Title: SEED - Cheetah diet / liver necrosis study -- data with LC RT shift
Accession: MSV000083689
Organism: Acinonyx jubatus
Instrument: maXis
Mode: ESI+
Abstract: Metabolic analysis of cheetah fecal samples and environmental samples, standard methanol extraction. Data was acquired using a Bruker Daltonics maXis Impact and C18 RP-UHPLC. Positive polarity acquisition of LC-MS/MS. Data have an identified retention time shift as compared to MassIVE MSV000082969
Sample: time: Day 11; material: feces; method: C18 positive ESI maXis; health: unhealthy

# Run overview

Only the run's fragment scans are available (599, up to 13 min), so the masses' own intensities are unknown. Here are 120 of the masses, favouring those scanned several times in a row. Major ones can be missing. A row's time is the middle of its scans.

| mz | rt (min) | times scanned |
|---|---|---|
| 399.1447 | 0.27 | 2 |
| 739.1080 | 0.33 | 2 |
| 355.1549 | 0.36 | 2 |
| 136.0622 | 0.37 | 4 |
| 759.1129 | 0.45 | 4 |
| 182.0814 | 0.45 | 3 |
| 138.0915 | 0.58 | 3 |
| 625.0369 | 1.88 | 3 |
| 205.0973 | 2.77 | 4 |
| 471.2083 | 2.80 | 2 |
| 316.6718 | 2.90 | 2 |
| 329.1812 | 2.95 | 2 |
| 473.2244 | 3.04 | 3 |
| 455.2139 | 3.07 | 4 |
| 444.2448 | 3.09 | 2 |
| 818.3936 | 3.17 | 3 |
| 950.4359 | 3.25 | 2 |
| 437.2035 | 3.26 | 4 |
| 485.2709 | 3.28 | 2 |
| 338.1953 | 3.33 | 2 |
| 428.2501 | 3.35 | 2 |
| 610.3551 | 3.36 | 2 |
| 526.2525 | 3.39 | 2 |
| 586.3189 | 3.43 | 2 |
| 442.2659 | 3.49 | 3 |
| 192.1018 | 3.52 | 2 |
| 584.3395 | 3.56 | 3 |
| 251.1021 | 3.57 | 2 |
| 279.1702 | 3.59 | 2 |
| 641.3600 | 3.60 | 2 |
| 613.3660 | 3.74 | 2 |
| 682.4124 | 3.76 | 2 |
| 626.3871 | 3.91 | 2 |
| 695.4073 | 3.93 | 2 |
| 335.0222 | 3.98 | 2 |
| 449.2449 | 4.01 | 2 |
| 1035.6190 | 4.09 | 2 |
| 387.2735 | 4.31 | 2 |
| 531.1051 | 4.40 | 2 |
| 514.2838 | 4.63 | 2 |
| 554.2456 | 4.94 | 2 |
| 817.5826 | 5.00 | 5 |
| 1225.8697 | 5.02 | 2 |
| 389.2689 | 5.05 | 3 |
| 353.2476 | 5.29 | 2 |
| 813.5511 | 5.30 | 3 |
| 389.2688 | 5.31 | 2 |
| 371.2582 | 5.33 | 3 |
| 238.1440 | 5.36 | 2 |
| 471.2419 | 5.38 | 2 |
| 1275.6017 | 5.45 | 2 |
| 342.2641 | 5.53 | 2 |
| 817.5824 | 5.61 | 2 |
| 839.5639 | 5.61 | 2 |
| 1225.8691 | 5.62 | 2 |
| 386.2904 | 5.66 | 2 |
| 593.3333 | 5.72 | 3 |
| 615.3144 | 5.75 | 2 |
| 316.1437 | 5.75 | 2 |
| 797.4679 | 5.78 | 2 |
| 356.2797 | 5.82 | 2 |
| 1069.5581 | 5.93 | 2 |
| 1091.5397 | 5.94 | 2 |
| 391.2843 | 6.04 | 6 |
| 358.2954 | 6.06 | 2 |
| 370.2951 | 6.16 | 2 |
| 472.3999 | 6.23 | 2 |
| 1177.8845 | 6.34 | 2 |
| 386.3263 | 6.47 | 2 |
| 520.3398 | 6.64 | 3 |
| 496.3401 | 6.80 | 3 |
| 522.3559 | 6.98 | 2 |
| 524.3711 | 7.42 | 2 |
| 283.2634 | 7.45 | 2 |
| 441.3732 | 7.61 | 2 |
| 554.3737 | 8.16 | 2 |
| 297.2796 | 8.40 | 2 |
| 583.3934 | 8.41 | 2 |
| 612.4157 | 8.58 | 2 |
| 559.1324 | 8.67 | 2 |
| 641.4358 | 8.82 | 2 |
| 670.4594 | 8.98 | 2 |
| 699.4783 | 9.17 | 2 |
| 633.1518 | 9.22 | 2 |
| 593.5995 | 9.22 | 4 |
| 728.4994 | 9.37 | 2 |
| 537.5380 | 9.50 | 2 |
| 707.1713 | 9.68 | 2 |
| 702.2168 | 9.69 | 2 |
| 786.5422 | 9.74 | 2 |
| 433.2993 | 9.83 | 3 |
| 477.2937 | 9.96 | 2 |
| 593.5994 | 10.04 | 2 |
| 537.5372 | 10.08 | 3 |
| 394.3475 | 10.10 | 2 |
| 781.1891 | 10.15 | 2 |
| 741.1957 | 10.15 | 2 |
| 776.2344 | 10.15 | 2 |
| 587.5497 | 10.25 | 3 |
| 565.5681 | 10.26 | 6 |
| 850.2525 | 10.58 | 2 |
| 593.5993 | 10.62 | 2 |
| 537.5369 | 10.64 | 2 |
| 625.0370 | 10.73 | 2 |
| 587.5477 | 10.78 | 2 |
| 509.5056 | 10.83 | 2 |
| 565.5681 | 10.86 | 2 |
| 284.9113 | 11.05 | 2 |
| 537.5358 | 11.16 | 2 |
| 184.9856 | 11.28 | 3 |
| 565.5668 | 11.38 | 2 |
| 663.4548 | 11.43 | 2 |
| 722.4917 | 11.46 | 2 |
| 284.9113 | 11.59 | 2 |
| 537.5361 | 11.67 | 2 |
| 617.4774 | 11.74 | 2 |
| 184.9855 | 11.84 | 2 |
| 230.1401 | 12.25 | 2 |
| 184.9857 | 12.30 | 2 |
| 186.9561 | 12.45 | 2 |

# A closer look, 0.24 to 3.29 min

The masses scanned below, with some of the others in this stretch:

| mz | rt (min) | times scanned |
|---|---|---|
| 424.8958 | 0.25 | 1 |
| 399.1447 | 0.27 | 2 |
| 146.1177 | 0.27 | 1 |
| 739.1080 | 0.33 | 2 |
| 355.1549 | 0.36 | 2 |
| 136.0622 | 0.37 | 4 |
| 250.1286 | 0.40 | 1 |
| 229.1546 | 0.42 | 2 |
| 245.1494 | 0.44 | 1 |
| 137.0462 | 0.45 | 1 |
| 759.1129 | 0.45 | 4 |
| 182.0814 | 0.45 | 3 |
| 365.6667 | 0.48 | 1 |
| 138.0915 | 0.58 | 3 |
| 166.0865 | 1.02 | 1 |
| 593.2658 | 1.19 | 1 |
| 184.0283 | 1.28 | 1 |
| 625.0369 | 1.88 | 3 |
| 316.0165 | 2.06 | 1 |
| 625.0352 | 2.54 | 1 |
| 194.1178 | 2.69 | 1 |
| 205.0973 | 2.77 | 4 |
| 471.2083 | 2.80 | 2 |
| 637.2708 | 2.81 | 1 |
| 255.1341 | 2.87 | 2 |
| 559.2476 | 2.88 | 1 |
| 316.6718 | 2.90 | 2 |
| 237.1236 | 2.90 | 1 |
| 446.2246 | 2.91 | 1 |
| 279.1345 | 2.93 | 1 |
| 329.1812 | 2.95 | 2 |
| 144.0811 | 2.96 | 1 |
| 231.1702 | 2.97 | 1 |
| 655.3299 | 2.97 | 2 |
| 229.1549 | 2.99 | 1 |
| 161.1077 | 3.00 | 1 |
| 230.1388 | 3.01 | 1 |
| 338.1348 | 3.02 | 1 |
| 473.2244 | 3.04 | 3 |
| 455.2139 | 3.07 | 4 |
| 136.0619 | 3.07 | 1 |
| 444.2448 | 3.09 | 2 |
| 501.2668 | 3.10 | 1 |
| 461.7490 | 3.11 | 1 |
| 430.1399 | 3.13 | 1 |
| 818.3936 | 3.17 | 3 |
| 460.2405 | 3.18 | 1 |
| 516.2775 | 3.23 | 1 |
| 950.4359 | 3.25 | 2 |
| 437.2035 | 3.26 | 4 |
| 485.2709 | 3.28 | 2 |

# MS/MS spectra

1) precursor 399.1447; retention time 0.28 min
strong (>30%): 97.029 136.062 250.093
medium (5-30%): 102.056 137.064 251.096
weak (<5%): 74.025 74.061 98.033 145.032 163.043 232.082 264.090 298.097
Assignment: C15H22N6O5S, seen as [M+H]+. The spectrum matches S-adenosyl-L-methionine, C[S+](CCC(N)C(=O)[O-])CC1OC(n2cnc3c(N)ncnc32)C(O)C1O (MSI level 2). (Nucleosides, nucleotides, and analogues / 5-deoxyribonucleosides).
Fragment ions:
  97.029: C5H5O2+
  102.056: C4H8NO2+
  136.062: C5H6N5+ protonated adenine
  250.093: C10H12N5O3+ (piece *CC1OC(n2cnc3c(N)ncnc32)C(O)C1O)
  298.097: C11H16N5O3S+

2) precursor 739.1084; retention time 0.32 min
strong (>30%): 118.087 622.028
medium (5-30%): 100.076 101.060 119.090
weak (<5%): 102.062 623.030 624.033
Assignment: By mass alone: 118.087 C5H12NO2+, 101.060 C5H9O2+, 100.076 C5H10NO+. Formula candidates: C22H32N2O24P+, score 0.09. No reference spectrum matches.

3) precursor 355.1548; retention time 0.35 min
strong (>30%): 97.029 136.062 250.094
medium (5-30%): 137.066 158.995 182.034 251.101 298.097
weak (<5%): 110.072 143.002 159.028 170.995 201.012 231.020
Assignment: Likely S-Adenosylmethioninamine, C[S+](CCCN)CC1OC(n2cnc3c(N)ncnc32)C(O)C1O (C14H23N6O3S, [M]+). Confidence 0.80. Likely class: 5'-deoxyribonucleosides.
Fragment ions:
  97.029: C5H5O2+
  110.072: C5H8N3+
  136.062: C5H6N5+ protonated adenine
  250.094: C10H12N5O3+ (piece *CC1OC(n2cnc3c(N)ncnc32)C(O)C1O)
  298.097: C11H16N5O3S+
Possible structures for C14H23N6O3S [M]+ (probability):
  S-Adenosylmethioninamine, C[S+](CCCN)CC1OC(n2cnc3c(N)ncnc32)C(O)C1O: 0.80
  other: 0.20

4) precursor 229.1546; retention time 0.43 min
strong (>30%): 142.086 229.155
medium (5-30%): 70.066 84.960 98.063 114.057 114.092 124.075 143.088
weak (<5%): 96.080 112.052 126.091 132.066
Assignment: [M]+ of C11H21N2O3; best candidate, uncertain: Tmap, CC(C(=O)N1CCCC1C(=O)[O-])[N+](C)(C)C. Confidence 0.62.
Fragment ions:
  70.066: C4H8N+
  114.092: C6H12NO+
  124.075: C7H10NO+
  132.066: C5H10NO3+
  142.086: C7H12NO2+
  229.155: C11H21N2O3+ precursor
Possible structures for C11H20N2O3 [M]+ (probability):
  Tmap, CC(C(=O)N1CCCC1C(=O)[O-])[N+](C)(C)C: 0.62
  other: 0.38

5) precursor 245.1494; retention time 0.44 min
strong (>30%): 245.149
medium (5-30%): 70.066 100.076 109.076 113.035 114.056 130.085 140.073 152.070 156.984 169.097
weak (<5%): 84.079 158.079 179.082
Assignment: Composition C11H21N2O4+; not identified further. Confidence 0.98.
Fragment ions:
  70.066: C4H8N+
  100.076: C5H10NO+
  109.076: C6H9N2+
  113.035: C4H5N2O2+
  114.056: C5H8NO2+
  169.097: C8H13N2O2+
  179.082: C9H11N2O2+
  245.149: C11H21N2O4+ precursor

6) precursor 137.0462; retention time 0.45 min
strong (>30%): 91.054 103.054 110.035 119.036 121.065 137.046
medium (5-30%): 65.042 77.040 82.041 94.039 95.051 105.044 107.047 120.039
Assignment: Ion formula probably C5H5N4O+. A better scan would help confirm this.

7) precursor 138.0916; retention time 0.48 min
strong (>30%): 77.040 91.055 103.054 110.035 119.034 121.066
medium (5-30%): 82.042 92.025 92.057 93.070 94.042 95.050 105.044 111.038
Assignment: Composition C8H12NO+; not identified further. Confidence 1.00.
Fragment ions:
  91.055: C7H7+
  92.025: C6H4O+•
  93.070: C7H9+
  94.042: C6H6O+•
  95.050: C6H7O+
  103.054: C8H7+
  121.066: C8H9O+

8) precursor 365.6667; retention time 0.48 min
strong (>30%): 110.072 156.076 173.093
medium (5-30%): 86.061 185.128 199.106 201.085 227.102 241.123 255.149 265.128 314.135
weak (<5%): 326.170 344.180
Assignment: By mass alone: 110.072 C5H8N3+. Commonly read as 110.072 (histidine immonium), though other structures fit. No confident formula. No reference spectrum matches.

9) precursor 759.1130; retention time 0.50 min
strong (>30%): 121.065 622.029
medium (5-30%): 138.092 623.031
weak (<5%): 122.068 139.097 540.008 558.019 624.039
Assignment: By mass alone: 138.092 C8H12NO+, 121.065 C8H9O+. No confident formula. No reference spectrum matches.

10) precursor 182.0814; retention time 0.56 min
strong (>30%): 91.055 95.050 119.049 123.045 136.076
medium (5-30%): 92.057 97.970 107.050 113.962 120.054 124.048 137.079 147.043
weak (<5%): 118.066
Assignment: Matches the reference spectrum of Tyrosine. Formula C9H11NO3, ion [M+H]+, structure NC(Cc1ccc(O)cc1)C(=O)O. (Organic acids and derivatives > Carboxylic acids and derivatives).
Fragment ions:
  91.055: C7H7+ benzyl/tropylium
  95.050: C6H7O+ (piece *c1ccc(O)cc1)
  107.050: C7H7O+ hydroxybenzyl
  119.049: C8H7O+
  123.045: C7H7O2+
  136.076: C8H10NO+ tyrosine immonium

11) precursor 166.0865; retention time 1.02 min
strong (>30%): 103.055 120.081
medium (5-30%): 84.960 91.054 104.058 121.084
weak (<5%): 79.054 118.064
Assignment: Likely Phenylalanine, NC(Cc1ccccc1)C(=O)O or a close isomer (C9H11NO2, [M+H]+). Confidence 0.74. Likely class: Carboxylic acids and derivatives.
Fragment ions:
  91.054: C7H7+
  103.055: C8H7+
  120.081: C8H10N+
Possible structures for C9H11NO2 [M+H]+ (probability):
  Phenylalanine, NC(Cc1ccccc1)C(=O)O: 0.45
  other: 0.55

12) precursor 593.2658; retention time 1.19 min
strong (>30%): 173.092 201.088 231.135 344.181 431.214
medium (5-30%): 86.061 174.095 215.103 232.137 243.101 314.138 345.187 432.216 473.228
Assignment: Ion C24H41N4O13+, likely [M+H]+ of C24H40N4O13; structure open. Confidence 0.93. Likely class: Carboxylic acids and derivatives.
Fragment ions:
  86.061: C4H8NO+
  173.092: C7H13N2O3+
  201.088: C8H13N2O4+
  215.103: C9H15N2O4+
  231.135: C10H19N2O4+
  243.101: C15H15O3+
  314.138: C18H20NO4+
  345.187: C12H29N2O9+
  473.228: C22H35NO10+•
Possible structures for C24H40N4O13 [M+H]+ (probability):
  CC(C)C(NC(=O)C1CC(O)CN1C(=O)C1CC(O)CN1C(=O)C(N)COC1OC(CO)C(O)C(O)C1O)C(=O)O (in silico): 0.14
  other: 0.86

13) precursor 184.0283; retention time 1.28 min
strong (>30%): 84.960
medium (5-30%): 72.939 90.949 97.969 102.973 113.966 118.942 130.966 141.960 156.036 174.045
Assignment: Reads as inorganic or metal-containing ion. Confidence 0.80.

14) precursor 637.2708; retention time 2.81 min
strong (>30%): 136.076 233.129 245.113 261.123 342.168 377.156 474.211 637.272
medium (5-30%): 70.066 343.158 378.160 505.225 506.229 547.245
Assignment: Ion C29H41N4O12+, likely [M+H]+ of C29H40N4O12; structure open. Confidence 0.75. Likely class: Carboxylic acids and derivatives.
Fragment ions:
  70.066: C4H8N+
  136.076: C8H10NO+
  233.129: C13H17N2O2+
  245.113: C10H17N2O5+
  342.168: C17H26O7+•
  377.156: C15H25N2O9+
  506.229: C28H32N3O6+
  637.272: C29H41N4O12+ precursor

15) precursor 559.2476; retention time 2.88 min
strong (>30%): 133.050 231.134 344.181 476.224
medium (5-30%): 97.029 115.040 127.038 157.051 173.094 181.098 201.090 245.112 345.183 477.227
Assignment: By mass alone: 157.051 C8H5N4+, 133.050 C5H9O4+, 97.029 C5H5O2+. No confident formula. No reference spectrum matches.

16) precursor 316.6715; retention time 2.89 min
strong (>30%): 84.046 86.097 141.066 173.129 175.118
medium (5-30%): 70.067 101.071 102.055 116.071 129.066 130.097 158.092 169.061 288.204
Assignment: By mass alone: 102.055 C4H8NO2+, 101.071 C4H9N2O+. No confident formula. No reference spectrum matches.

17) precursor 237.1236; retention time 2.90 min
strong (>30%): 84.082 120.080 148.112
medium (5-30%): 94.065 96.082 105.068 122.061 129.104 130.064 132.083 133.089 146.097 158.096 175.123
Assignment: Ion C12H17N2O3+, likely [M+H]+ of C12H16N2O3; structure open. A better scan would help confirm this. Confidence 0.90.
Fragment ions:
  94.065: C6H8N+
  120.080: C8H10N+
  122.061: C7H8NO+
  146.097: C10H12N+
  148.112: C10H14N+
  158.096: C11H12N+
  175.123: C11H15N2+
Possible structures for C12H16N2O3 [M+H]+ (probability):
  beta-Ala-Phe, NCCC(=O)NC(Cc1ccccc1)C(=O)O: 0.12
  Ala-phe, CC(N)C(=O)NC(Cc1ccccc1)C(=O)O: 0.04
  other: 0.84

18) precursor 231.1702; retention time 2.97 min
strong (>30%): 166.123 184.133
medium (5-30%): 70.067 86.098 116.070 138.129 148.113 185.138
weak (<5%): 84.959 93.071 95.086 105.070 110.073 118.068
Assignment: Ion C11H23N2O3+, likely [M+H]+ of C11H22N2O3; structure open. Confidence 0.76. Likely class: Carboxylic acids and derivatives. A better scan would help confirm this.
Fragment ions:
  95.086: C7H11+
  116.070: C5H10NO2+
  138.129: C9H16N+
  148.113: C10H14N+
  166.123: C10H16NO+
  184.133: C10H18NO2+

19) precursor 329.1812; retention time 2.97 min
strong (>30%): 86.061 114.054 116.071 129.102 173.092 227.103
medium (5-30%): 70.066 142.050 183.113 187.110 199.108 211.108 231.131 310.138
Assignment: Ion C14H25N4O5+, likely [M+H]+ of C14H24N4O5; structure open. A better scan would help confirm this. Confidence 0.80.
Fragment ions:
  86.061: C4H8NO+
  114.054: C5H8NO2+
  116.071: C5H10NO2+
  129.102: C6H13N2O+
  142.050: C6H8NO3+
  173.092: C7H13N2O3+
  183.113: C9H15N2O2+
  187.110: C11H13N3+•
  199.108: C9H15N2O3+
  211.108: C10H15N2O3+
  227.103: C10H15N2O4+
Possible structures for C14H24N4O5 [M+H]+ (probability):
  CC(C)C(NC(=O)CN)C(=O)NCC(=O)N1CCCC1C(=O)O (in silico): 0.12
  other: 0.88

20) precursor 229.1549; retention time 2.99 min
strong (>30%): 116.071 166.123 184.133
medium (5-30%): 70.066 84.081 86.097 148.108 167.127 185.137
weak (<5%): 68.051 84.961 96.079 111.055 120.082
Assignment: Ion C11H21N2O3+, likely [M+H]+ of C11H20N2O3; structure open. Confidence 0.87. Likely class: Carboxylic acids and derivatives.
Fragment ions:
  70.066: C4H8N+
  84.081: C5H10N+
  86.097: C5H12N+
  116.071: C5H10NO2+
  166.123: C10H16NO+
  184.133: C10H18NO2+

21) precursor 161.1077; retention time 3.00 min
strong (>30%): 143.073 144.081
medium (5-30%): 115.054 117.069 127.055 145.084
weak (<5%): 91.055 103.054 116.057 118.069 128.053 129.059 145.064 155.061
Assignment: Likely Tryptamine, NCCc1c[nH]c2ccccc12 (C10H12N2, [M+H]+). Confidence 0.83. Likely class: Indoles and derivatives.
Fragment ions:
  103.054: C8H7+
  115.054: C9H7+
  143.073: C10H9N+•
  144.081: C10H10N+
Possible structures for C10H12N2 [M+H]+ (probability):
  Tryptamine, NCCc1c[nH]c2ccccc12: 0.83
  other: 0.17

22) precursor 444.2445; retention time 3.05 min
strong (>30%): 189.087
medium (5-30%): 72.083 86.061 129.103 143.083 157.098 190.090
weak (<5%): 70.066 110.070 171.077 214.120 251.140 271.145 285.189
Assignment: Ion C19H34N5O7+, likely [M+H]+ of C19H33N5O7; structure open. Confidence 0.78. Likely class: Carboxylic acids and derivatives.
Fragment ions:
  86.061: C4H8NO+
  129.103: C6H13N2O+
  157.098: C7H13N2O2+
  189.087: C7H13N2O4+
  251.140: C13H19N2O3+

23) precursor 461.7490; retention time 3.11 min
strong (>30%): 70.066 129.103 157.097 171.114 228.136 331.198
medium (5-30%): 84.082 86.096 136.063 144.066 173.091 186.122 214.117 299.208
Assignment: By mass alone: 171.114 C8H15N2O2+, 157.097 C7H13N2O2+, 144.066 C6H10NO3+, 129.103 C6H13N2O+, 86.096 C5H12N+, 70.066 C4H8N+. Commonly read as 86.096 (leucine or isoleucine immonium), 70.066 (proline immonium), though other structures fit. No confident formula. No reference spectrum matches.

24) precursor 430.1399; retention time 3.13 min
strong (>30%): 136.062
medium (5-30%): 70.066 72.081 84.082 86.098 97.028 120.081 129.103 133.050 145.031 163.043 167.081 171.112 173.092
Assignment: By mass alone: 173.092 C7H13N2O3+, 136.062 C5H6N5+, 129.103 C6H13N2O+, 120.081 C8H10N+, 72.081 C4H10N+. Commonly read as 136.062 (protonated adenine), though other structures fit. No confident formula. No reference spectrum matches.

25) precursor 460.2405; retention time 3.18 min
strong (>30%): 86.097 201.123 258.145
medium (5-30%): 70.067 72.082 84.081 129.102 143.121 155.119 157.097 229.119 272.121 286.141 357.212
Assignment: Ion formula probably C19H34N5O8+. Confidence 0.69.
Fragment ions:
  72.082: C4H10N+
  84.081: C5H10N+
  86.097: C5H12N+
  129.102: C6H13N2O+
  155.119: C8H15N2O+
  157.097: C7H13N2O2+
  201.123: C9H17N2O3+
  229.119: C10H17N2O4+
  258.145: C11H20N3O4+
  272.121: C6H18N5O7+
  286.141: C12H20N3O5+

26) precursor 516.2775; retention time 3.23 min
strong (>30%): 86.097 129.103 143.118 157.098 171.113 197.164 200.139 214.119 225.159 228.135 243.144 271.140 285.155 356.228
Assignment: By mass alone: 171.113 C8H15N2O2+, 157.098 C7H13N2O2+, 143.118 C7H15N2O+, 129.103 C6H13N2O+. No confident formula. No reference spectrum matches.

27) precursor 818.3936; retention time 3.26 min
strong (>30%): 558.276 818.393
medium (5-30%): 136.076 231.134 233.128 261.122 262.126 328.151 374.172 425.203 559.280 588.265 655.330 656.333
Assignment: Ion formula probably C38H56N7O13+. Confidence 0.64.
Fragment ions:
  136.076: C8H10NO+
  231.134: C10H19N2O4+
  233.128: C13H17N2O2+
  261.122: C12H15N5O2+•
  328.151: C14H22N3O6+
  558.276: C24H40N5O10+
  655.330: C29H47N6O11+
  818.393: C38H56N7O13+ precursor

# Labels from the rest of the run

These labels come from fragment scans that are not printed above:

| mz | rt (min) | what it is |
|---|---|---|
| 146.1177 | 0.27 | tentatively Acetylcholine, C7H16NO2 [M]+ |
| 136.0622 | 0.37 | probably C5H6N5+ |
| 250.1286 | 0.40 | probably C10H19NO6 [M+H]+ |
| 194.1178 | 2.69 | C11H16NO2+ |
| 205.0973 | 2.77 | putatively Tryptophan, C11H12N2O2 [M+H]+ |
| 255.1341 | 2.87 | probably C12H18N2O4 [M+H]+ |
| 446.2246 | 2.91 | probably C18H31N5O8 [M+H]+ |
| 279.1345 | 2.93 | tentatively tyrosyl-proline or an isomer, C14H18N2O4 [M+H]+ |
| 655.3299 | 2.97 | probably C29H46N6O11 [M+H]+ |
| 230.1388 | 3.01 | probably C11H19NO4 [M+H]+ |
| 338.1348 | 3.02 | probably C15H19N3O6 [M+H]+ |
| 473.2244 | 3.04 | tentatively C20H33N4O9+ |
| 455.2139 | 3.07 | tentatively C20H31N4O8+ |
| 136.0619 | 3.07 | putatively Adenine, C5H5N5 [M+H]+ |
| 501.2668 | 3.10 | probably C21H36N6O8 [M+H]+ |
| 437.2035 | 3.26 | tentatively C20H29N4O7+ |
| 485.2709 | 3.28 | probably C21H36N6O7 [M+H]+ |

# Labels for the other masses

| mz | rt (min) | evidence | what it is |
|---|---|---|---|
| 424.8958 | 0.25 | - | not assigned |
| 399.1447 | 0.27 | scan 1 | putatively S-adenosyl-L-methionine, C15H22N6O5S [M+H]+ |
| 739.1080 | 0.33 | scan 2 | not assigned |
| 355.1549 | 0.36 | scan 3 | likely S-Adenosylmethioninamine, C14H23N6O3S [M]+ |
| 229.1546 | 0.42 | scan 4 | tentatively Tmap, C11H21N2O3 [M]+ |
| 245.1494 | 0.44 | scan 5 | C11H21N2O4+ |
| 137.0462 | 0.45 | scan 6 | tentatively C5H5N4O+ |
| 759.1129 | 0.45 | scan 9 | not assigned |
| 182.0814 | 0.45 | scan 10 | putatively Tyrosine, C9H11NO3 [M+H]+ |
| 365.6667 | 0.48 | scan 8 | not assigned |
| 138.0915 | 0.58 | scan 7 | C8H12NO+ |
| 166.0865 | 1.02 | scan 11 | likely Phenylalanine or an isomer, C9H11NO2 [M+H]+ |
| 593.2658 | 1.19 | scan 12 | probably C24H40N4O13 [M+H]+ |
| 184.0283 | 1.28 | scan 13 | probably an inorganic or metal-containing ion |
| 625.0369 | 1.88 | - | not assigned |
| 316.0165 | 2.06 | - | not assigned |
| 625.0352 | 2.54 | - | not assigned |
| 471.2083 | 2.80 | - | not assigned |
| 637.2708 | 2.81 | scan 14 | probably C29H40N4O12 [M+H]+ |
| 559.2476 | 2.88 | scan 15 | not assigned |
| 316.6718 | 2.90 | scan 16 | not assigned |
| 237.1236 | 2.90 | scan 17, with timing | probably [M+H-H2O]+ of the molecule that gives 255.1341 (C12H18N2O4) |
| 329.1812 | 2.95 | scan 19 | probably C14H24N4O5 [M+H]+ |
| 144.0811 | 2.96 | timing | probably [M+H-NH3]+ of the molecule that gives 161.1077 (likely Tryptamine) |
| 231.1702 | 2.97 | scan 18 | probably C11H22N2O3 [M+H]+ |
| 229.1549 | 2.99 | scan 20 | probably C11H20N2O3 [M+H]+ |
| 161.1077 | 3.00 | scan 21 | likely Tryptamine, C10H12N2 [M+H]+ |
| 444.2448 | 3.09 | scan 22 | probably C19H33N5O7 [M+H]+ |
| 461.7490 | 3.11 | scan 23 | not assigned |
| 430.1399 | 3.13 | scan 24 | not assigned |
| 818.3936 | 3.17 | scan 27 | tentatively C38H56N7O13+ |
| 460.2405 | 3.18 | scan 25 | tentatively C19H34N5O8+ |
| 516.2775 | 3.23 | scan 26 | not assigned |
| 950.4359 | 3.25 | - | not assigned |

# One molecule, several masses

- At 2.87 min, 2 masses probably come from one molecule, C12H18N2O4: 255.1341 [M+H]+ and 237.1236 [M+H-H2O]+.
- At 3.00 min, 2 masses probably come from one molecule, likely Tryptamine (C10H12N2): 161.1077 [M+H]+ and 144.0811 [M+H-NH3]+.